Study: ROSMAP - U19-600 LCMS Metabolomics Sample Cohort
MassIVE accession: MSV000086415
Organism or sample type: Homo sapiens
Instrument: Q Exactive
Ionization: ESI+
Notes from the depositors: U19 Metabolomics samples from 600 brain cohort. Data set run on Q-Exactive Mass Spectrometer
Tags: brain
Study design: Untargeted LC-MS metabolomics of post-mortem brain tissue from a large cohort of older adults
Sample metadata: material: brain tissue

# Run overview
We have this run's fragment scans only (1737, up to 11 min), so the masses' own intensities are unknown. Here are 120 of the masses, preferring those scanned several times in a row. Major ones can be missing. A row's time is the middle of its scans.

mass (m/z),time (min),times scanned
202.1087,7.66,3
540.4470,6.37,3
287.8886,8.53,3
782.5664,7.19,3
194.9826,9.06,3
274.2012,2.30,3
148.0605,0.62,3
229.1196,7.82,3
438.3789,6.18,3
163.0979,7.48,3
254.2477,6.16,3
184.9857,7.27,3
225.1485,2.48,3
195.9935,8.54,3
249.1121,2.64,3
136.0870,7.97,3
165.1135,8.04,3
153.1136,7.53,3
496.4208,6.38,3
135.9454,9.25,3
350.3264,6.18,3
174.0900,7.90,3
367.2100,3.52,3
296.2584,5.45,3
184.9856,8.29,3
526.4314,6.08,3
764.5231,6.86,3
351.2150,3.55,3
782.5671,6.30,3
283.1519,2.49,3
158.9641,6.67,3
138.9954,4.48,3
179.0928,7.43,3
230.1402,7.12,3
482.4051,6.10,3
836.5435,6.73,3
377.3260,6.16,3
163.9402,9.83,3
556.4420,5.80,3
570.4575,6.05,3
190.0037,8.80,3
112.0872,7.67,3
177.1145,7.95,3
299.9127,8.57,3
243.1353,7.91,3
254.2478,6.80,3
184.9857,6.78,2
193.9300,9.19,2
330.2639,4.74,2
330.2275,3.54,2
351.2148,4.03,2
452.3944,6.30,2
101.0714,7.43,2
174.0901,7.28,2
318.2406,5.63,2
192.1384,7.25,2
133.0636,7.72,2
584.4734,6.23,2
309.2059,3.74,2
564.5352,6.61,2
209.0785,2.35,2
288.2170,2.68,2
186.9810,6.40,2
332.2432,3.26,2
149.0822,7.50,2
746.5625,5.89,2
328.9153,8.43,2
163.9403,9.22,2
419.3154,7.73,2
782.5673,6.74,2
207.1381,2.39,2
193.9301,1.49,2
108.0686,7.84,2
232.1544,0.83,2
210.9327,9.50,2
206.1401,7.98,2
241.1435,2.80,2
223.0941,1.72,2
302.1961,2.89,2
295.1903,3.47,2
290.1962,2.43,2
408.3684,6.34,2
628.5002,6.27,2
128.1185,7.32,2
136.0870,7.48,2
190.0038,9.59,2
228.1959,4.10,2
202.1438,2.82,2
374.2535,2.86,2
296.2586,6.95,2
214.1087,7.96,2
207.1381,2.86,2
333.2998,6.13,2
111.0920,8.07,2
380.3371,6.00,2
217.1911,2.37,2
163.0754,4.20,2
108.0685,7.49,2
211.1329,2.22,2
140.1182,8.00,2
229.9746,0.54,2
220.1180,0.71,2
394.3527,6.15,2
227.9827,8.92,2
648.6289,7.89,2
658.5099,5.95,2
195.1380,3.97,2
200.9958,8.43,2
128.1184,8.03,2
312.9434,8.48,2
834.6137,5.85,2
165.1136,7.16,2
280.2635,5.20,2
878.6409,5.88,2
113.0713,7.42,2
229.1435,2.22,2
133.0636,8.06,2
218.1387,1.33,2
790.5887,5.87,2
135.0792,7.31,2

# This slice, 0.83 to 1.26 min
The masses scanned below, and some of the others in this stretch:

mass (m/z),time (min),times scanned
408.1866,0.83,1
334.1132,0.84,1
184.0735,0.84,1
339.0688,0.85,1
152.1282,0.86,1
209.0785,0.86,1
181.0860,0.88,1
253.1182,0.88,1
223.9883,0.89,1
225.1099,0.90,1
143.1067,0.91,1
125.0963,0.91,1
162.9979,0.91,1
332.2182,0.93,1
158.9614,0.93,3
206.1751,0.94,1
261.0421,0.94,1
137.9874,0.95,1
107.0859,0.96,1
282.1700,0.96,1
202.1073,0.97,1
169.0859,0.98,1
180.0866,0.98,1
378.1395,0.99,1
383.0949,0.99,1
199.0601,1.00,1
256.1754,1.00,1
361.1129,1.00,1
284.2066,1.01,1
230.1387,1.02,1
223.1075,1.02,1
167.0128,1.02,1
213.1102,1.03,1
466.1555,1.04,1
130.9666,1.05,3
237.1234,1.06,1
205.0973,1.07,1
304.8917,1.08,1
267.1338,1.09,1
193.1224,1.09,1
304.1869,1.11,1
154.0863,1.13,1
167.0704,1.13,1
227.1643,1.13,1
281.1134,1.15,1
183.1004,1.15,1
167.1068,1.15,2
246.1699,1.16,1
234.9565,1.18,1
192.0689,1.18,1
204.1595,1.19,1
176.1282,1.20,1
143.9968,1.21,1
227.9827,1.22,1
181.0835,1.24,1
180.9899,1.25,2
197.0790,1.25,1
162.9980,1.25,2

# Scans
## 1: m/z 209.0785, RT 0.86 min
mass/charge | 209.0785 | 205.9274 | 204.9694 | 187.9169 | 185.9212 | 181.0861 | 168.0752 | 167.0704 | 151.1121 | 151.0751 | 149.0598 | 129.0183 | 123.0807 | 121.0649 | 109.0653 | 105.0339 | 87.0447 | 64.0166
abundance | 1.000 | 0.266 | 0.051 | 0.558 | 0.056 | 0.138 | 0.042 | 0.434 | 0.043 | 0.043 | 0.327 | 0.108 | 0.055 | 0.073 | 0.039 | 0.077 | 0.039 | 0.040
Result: Likely formula C9H14O4 ([M+Na]+, ion C9H14NaO4+). Another ion of the same compound would help confirm this. Confidence 0.93.
Peak assignments: 87.0447 C4H7O2+ | 105.0339 C7H5O+ | 109.0653 C7H9O+ | 121.0649 C8H9O+ | 123.0807 C8H11O+ (CH3NaO3 lost) | 129.0183 C5H5O4+ (C4H9Na lost) | 149.0598 C9H9O2+ | 151.0751 C9H11O2+ | 167.0704 C9H11O3+ | 209.0785 precursor

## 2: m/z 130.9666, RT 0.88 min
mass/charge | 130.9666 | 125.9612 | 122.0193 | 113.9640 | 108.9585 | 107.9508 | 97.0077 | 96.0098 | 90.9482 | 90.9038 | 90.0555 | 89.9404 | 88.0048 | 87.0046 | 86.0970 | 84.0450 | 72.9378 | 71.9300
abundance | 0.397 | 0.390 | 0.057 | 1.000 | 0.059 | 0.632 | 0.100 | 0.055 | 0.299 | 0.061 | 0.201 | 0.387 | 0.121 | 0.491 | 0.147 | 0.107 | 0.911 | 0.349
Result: Probably not a sample metabolite as such: iron adduct ion, FeC2H5NO2+. Confidence 0.97.

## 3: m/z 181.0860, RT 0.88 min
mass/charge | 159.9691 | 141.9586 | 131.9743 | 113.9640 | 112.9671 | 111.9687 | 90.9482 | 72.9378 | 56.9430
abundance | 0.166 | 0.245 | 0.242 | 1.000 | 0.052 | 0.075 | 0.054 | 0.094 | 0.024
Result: Best ion formula, uncertain: C10H13O3+. Some main peaks are unassigned, so the spectrum may be mixed.

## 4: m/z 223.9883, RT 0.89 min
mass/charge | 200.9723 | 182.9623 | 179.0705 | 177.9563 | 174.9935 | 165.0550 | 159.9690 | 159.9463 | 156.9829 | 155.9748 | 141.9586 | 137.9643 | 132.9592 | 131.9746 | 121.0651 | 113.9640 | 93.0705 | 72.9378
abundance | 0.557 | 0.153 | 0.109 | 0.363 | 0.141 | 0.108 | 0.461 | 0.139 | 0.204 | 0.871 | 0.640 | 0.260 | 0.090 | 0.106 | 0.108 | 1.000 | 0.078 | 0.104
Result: Reads as inorganic or metal-containing ion. Confidence 0.80.

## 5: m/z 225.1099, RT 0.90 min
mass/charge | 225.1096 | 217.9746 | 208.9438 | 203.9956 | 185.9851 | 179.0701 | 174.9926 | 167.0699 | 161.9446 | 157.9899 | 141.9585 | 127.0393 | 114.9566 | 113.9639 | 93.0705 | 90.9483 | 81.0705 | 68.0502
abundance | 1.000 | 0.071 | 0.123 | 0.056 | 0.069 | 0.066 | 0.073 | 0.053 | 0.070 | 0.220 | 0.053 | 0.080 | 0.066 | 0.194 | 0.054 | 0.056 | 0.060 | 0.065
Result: The ion is C10H18NaO4+. Another ion of the same compound would help confirm this.

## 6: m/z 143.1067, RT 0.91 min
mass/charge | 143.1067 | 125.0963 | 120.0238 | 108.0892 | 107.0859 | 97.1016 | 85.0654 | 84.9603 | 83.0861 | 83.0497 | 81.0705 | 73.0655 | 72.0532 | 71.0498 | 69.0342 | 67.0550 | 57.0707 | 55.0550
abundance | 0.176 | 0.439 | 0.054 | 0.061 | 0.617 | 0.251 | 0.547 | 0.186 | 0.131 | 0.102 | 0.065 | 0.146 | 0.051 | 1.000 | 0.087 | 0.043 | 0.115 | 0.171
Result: Likely formula C8H14O2 ([M+H]+, ion C8H15O2+). Confidence 0.89.
Peak assignments: 55.0550 C4H7+ (C4H8O2 lost) | 57.0707 C4H9+ (C4H6O2 lost) | 67.0550 C5H7+ (C3H8O2 lost) | 69.0342 C4H5O+ (C4H10O lost) | 71.0498 C4H7O+ (C4H8O lost) | 73.0655 C4H9O+ (C4H6O lost) | 81.0705 C6H9+ (C2H6O2 lost) | 83.0497 C5H7O+ (C3H8O lost) | 83.0861 C6H11+ (C2H4O2 lost) | 85.0654 C5H9O+ (C3H6O lost) | 97.1016 C7H13+ (CH2O2 lost) | 107.0859 C8H11+ (2 H2O lost) | 125.0963 C8H13O+ (H2O lost) | 143.1067 precursor

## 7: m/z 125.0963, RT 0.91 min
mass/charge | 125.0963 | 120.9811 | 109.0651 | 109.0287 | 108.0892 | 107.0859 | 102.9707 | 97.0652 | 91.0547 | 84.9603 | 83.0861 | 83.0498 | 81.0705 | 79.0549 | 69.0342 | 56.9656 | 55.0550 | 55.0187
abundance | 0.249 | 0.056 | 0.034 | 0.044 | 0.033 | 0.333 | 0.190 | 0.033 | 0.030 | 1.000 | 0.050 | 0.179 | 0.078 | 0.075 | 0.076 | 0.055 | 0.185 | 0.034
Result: Comes out with scan 6, and together they fit one molecule, C8H14O2, as [M+H]+ there and [M+H-H2O]+ here. So this ion is probably C8H13O+.

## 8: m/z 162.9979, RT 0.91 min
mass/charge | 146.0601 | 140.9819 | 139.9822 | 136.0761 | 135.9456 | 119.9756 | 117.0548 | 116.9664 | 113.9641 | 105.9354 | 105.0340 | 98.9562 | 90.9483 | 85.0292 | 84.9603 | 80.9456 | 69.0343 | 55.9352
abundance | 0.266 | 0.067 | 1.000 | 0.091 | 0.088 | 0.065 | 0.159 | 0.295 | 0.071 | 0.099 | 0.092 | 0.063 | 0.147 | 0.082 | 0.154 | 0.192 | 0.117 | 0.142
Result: Reads as inorganic or metal-containing ion. Confidence 0.65.

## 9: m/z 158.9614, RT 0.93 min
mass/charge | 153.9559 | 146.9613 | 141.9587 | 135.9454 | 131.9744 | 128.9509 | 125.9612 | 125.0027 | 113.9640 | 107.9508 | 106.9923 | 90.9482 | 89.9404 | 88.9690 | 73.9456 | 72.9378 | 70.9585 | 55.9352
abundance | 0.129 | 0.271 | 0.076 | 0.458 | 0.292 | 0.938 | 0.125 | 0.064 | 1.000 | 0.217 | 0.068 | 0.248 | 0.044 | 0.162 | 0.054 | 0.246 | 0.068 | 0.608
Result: Reads as salt cluster ion. Confidence 0.80.

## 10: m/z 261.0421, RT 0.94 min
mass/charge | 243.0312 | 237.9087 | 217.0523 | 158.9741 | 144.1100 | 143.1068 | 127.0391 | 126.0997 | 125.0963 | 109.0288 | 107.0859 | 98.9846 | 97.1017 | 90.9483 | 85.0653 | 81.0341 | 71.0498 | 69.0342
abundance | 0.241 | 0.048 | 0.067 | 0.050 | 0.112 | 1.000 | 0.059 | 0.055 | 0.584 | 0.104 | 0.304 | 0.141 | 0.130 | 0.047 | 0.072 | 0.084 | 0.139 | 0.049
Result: Precursor loses H2O to 243.0312. Small ions: 127.0391 C6H7O3+, 125.0963 C8H13O+, 109.0288 C6H5O2+, 107.0859 C8H11+, 85.0653 C5H9O+, 81.0341 C5H5O+, 71.0498 C4H7O+.

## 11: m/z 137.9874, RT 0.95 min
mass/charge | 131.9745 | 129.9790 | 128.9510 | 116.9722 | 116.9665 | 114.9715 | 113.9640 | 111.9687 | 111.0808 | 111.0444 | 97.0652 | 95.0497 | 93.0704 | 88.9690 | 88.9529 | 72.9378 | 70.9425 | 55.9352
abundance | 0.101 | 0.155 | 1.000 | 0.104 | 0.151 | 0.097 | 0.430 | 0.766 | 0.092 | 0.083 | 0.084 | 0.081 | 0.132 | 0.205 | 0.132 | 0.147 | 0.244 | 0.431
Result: Reads as inorganic or metal-containing ion. Confidence 0.80.

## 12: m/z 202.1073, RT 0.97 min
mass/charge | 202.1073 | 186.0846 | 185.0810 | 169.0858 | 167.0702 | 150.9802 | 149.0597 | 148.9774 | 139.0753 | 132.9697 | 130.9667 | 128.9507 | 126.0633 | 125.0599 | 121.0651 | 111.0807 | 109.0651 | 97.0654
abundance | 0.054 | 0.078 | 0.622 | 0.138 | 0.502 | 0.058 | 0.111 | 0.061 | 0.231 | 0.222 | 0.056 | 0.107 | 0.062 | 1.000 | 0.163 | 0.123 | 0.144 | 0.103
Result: Likely formula C9H12O4 ([M+NH4]+, ion C9H16NO4+). Confidence 0.88.
Candidates for C9H12O4 [M+NH4]+, with the chance of each: CC1(C2CCC(=O)O2)CCC(=O)O1 (in silico), p=0.11 | other, p=0.89
Peak assignments: 97.0654 C6H9O+ | 109.0651 C7H9O+ (C2H7NO3 lost) | 111.0807 C7H11O+ (C2H5NO3 lost) | 121.0651 C8H9O+ | 125.0599 C7H9O2+ (C2H7NO2 lost) | 139.0753 C8H11O2+ (CH5NO2 lost) | 149.0597 C9H9O2+ (2 H2O + NH3 lost) | 167.0702 C9H11O3+ (H2O + NH3 lost) | 185.0810 C9H13O4+ (NH3 lost) | 202.1073 precursor

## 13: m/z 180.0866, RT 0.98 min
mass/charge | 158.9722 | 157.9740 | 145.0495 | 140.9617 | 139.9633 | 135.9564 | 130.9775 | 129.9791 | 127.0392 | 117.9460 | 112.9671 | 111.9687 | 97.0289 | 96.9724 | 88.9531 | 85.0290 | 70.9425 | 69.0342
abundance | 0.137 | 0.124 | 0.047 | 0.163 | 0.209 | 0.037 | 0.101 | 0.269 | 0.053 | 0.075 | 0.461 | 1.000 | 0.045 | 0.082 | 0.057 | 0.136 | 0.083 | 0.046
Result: Likely formula C6H10O5 ([M+NH4]+, ion C6H14NO5+). Some main peaks are unassigned, so the spectrum may be mixed.

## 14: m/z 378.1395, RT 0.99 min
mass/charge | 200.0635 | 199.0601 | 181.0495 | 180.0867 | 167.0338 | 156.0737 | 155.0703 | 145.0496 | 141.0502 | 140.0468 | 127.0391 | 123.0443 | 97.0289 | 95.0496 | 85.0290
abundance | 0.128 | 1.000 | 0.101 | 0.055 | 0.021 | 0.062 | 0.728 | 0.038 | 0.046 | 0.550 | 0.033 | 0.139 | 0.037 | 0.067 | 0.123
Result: [M+NH4]+ of C15H20O10: Glucosyringic acid, COc1cc(C(=O)O)cc(OC)c1OC1OC(CO)C(O)C(O)C1O, or an isomer much like it. Confidence 0.94. Likely class: Tannins.
Candidates for C15H20O10 [M+NH4]+, with the chance of each: Glucosyringic acid, COc1cc(C(=O)O)cc(OC)c1OC1OC(CO)C(O)C(O)C1O, p=0.40 | Benzoic acid + 1O, 2MeO, O-Hex, COc1cc(C(=O)OC2OC(CO)C(O)C(O)C2O)cc(OC)c1O, p=0.12 | other, p=0.48
Peak assignments: 85.0290 C4H5O2+ | 95.0496 C6H7O+ | 123.0443 C7H7O2+ | 140.0468 C7H8O3+• | 155.0703 C8H11O3+ | 180.0867 C6H14NO5+ | 181.0495 C9H9O4+ | 199.0601 C9H11O5+

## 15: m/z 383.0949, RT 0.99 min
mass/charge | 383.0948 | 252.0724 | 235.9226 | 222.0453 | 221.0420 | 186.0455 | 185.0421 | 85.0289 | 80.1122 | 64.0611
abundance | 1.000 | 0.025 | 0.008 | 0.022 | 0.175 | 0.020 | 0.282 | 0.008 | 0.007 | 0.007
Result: Comes out with scan 14, and the two masses fit one molecule, C15H20O10, as [M+NH4]+ there and [M+Na]+ here. The ion is then C15H20NaO10+.
Candidates for C15H20O10 [M+Na]+, with the chance of each: Benzoic acid + 1O, 2MeO, O-Hex, COc1cc(C(=O)OC2OC(CO)C(O)C(O)C2O)cc(OC)c1O, p=0.11 | Glucosyringic acid, COc1cc(C(=O)O)cc(OC)c1OC1OC(CO)C(O)C(O)C1O, p=0.10 | COc1cc(C(=O)OC2OC(CO)C(O)C(O)C2O)cc(O)c1OC, p=0.05 | other, p=0.74
Peak assignments: 185.0421 C6H10NaO5+ | 221.0420 C9H10NaO5+ | 383.0948 precursor

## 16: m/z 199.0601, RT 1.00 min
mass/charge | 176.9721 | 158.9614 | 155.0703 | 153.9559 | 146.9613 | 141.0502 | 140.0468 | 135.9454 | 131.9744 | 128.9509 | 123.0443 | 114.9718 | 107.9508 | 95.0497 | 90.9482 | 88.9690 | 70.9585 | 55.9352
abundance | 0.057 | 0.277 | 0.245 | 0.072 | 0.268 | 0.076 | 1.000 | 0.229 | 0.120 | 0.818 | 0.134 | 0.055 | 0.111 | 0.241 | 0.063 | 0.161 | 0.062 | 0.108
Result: Likely formula C9H10O5 ([M+H]+, ion C9H11O5+). Some main peaks are unassigned, so the spectrum may be mixed.

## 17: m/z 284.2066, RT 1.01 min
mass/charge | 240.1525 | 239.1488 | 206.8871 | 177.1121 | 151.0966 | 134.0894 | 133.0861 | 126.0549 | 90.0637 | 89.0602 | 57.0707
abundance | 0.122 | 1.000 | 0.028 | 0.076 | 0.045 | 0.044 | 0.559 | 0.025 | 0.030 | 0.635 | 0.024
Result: Tentatively 3,6,9,12,15-Pentaoxaheptadecan-1-ol, CCOCCOCCOCCOCCOCCO (C12H26O6, [M+NH4]+). Confidence 0.55. Likely class: Organooxygen compounds.
Candidates for C12H26O6 [M+NH4]+, with the chance of each: 3,6,9,12,15-Pentaoxaheptadecan-1-ol, CCOCCOCCOCCOCCOCCO, p=0.55 | other, p=0.45
Peak assignments: 89.0602 C4H9O2+ | 133.0861 C6H13O3+ | 151.0966 C6H15O4+ | 239.1488 C10H23O6+ (C2H7N lost)

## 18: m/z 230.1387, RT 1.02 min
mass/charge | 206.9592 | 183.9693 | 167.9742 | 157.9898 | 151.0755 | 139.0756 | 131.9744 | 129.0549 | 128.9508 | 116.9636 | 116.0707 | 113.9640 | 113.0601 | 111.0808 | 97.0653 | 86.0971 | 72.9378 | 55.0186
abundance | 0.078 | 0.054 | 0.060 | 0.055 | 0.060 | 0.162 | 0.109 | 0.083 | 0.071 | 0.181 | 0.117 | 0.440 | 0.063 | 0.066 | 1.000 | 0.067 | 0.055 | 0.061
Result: Likely formula C11H16O4 ([M+NH4]+, ion C11H20NO4+). Confidence 0.80.
Peak assignments: 55.0186 C3H3O+ | 97.0653 C6H9O+ | 111.0808 C7H11O+ | 113.0601 C6H9O2+ | 129.0549 C6H9O3+ | 139.0756 C8H11O2+ (C3H9NO2 lost) | 151.0755 C9H11O2+

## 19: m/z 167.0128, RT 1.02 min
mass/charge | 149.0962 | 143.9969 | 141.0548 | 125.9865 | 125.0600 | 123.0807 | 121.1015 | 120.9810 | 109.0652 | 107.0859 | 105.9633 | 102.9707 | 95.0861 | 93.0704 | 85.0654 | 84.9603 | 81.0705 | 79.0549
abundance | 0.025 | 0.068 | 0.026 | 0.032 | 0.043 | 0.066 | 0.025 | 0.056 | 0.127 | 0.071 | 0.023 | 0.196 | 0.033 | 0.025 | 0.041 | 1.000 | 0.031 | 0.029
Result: Probably not a sample metabolite as such: calcium adduct ion, CaC5H7N2O2+. Confidence 0.54.

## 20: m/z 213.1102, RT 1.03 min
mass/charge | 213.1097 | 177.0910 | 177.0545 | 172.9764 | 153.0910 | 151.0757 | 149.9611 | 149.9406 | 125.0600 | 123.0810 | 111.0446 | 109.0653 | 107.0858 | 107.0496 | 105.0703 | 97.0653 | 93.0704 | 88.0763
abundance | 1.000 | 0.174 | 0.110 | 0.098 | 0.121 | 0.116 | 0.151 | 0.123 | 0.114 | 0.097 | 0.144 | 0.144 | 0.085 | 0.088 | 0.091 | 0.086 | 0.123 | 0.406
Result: Best ion formula, uncertain: C9H18NaO4+. This spectrum alone may not be enough to confirm it.

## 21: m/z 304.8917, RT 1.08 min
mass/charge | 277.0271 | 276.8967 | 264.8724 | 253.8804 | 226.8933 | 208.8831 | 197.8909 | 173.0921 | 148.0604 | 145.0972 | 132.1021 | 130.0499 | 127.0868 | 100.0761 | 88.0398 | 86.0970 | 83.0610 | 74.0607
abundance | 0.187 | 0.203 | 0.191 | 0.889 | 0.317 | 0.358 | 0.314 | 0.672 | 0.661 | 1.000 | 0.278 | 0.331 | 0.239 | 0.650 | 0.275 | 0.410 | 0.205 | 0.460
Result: Reads as inorganic or metal-containing ion. A better scan would help confirm this. Confidence 0.78.

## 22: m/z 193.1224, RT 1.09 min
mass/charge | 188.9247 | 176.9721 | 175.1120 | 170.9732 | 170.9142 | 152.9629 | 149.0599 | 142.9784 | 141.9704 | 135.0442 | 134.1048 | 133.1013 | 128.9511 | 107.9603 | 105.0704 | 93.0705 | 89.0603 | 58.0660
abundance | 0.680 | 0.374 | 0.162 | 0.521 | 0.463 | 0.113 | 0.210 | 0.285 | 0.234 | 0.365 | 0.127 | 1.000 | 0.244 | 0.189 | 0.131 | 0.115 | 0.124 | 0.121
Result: Likely formula C12H16O2 ([M+H]+, ion C12H17O2+). Some main peaks are unassigned, so the spectrum may be mixed.

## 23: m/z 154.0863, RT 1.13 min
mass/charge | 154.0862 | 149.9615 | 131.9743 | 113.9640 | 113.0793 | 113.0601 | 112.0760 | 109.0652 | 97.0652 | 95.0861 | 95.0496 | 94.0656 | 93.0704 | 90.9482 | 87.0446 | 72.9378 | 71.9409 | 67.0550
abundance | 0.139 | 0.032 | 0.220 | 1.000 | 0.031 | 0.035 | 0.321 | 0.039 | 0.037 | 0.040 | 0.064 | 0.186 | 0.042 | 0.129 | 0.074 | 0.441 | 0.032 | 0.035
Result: Best ion formula, uncertain: C8H12NO2+. Some main peaks are unassigned, so the spectrum may be mixed.

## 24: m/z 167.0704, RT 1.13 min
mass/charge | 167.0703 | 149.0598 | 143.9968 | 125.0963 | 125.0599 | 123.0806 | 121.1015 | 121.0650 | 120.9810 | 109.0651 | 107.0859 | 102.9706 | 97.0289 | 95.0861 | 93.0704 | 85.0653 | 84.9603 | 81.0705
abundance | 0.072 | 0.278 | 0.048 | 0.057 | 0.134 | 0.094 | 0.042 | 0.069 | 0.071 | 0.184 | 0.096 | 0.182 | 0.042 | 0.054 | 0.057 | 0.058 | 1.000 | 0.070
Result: Likely formula C9H10O3 ([M+H]+, ion C9H11O3+). Some main peaks are unassigned, so the spectrum may be mixed.

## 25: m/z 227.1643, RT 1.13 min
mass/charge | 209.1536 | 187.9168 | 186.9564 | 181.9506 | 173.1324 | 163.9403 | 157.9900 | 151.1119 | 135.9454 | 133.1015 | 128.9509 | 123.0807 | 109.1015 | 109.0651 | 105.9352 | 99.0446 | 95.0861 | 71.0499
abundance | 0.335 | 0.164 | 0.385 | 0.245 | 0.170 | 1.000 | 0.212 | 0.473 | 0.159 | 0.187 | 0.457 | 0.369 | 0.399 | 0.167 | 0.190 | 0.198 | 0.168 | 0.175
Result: Precursor loses H2O to 209.1536, 3 H2O to 173.1324. Small ions: 151.1119 C10H15O+, 123.0807 C8H11O+, 109.1015 C8H13+, 109.0651 C7H9O+, 99.0446 C5H7O2+, 95.0861 C7H11+.

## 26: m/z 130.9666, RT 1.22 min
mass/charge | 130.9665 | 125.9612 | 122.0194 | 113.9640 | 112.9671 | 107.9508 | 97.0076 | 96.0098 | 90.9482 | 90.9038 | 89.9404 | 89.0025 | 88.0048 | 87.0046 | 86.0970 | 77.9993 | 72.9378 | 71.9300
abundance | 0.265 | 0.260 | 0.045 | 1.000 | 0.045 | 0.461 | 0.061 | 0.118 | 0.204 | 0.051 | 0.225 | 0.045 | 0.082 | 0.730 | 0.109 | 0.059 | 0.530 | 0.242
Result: Probably not a sample metabolite as such: iron adduct ion, FeC2H5NO2+. Confidence 0.97.

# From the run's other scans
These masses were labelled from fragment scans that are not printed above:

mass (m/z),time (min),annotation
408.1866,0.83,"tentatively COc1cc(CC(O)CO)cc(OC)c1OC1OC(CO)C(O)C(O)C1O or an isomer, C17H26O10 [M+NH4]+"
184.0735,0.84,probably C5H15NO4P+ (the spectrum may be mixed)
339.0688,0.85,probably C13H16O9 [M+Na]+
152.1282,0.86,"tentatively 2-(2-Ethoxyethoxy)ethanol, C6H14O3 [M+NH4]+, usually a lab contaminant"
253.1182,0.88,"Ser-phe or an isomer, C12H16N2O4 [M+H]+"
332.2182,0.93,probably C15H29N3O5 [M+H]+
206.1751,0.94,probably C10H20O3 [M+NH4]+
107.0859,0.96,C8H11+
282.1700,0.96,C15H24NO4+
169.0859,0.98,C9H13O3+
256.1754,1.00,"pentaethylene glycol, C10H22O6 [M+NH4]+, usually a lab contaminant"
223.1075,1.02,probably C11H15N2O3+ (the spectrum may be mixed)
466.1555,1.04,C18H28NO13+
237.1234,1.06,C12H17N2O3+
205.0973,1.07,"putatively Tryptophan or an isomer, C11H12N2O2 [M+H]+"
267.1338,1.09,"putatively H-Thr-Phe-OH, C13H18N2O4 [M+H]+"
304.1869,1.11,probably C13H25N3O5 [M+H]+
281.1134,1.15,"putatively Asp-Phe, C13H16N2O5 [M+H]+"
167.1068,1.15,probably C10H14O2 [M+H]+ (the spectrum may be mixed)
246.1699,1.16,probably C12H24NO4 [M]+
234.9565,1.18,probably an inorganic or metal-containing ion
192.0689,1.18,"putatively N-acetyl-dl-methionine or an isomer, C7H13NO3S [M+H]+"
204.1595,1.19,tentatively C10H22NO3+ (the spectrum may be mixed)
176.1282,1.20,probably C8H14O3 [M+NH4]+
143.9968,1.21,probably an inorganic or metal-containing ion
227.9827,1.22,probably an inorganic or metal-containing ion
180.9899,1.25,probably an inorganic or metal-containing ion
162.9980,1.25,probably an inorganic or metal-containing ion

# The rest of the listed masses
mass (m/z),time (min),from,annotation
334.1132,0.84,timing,probably [M+NH4]+ of the molecule that gives 339.0688 (C13H16O9)
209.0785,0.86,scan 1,probably C9H14O4 [M+Na]+
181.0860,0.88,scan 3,tentatively C10H13O3+ (the spectrum may be mixed)
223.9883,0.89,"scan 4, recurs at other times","probably an inorganic or metal-containing ion (perhaps background, or a peak's tail)"
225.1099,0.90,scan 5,probably C10H18NaO4+
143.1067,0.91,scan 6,probably C8H14O2 [M+H]+
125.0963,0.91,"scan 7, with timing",probably [M+H-H2O]+ of the molecule that gives 143.1067 (C8H14O2)
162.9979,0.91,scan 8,probably an inorganic or metal-containing ion
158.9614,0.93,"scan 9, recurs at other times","probably a salt cluster ion (perhaps background, or a peak's tail)"
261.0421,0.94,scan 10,no label
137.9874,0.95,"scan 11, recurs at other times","probably an inorganic or metal-containing ion (perhaps background, or a peak's tail)"
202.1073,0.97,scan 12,probably C9H12O4 [M+NH4]+
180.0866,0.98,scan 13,probably C6H10O5 [M+NH4]+ (the spectrum may be mixed)
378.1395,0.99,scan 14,"Glucosyringic acid or an isomer, C15H20O10 [M+NH4]+"
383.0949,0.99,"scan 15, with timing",probably [M+Na]+ of the molecule that gives 378.1395 (Glucosyringic acid or an isomer)
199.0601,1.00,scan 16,probably C9H10O5 [M+H]+ (the spectrum may be mixed)
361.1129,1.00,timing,probably [M+H]+ of the molecule that gives 378.1395 (Glucosyringic acid or an isomer)
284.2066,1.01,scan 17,"tentatively 3,6,9,12,15-Pentaoxaheptadecan-1-ol, C12H26O6 [M+NH4]+, usually a lab contaminant"
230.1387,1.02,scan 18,probably C11H16O4 [M+NH4]+
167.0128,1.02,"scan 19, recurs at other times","probably a calcium adduct ion (perhaps background, or a peak's tail)"
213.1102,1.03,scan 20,tentatively C9H18NaO4+
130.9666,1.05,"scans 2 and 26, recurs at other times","probably an iron adduct ion (perhaps background, or a peak's tail)"
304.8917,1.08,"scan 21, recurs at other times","probably an inorganic or metal-containing ion (perhaps background, or a peak's tail)"
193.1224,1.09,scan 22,probably C12H16O2 [M+H]+ (the spectrum may be mixed)
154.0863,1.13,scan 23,tentatively C8H12NO2+ (the spectrum may be mixed)
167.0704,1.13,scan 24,probably C9H10O3 [M+H]+ (the spectrum may be mixed)
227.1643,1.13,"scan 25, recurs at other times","no label (perhaps background, or a peak's tail)"
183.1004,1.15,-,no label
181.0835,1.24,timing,probably [M+Na]+ of the molecule that gives 176.1282 (C8H14O3)
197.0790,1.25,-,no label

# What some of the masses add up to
- At 0.85 min, 2 masses probably come from one molecule, C13H16O9: 339.0688 [M+Na]+ and 334.1132 [M+NH4]+.
- At 0.91 min, 2 masses probably come from one molecule, C8H14O2: 143.1067 [M+H]+ and 125.0963 [M+H-H2O]+.
- At 0.99 min, 3 masses probably come from one molecule, Glucosyringic acid or an isomer (C15H20O10): 378.1395 [M+NH4]+, 361.1129 [M+H]+ and 383.0949 [M+Na]+.
- At 1.20 min, 2 masses probably come from one molecule, C8H14O3: 176.1282 [M+NH4]+ and 181.0835 [M+Na]+.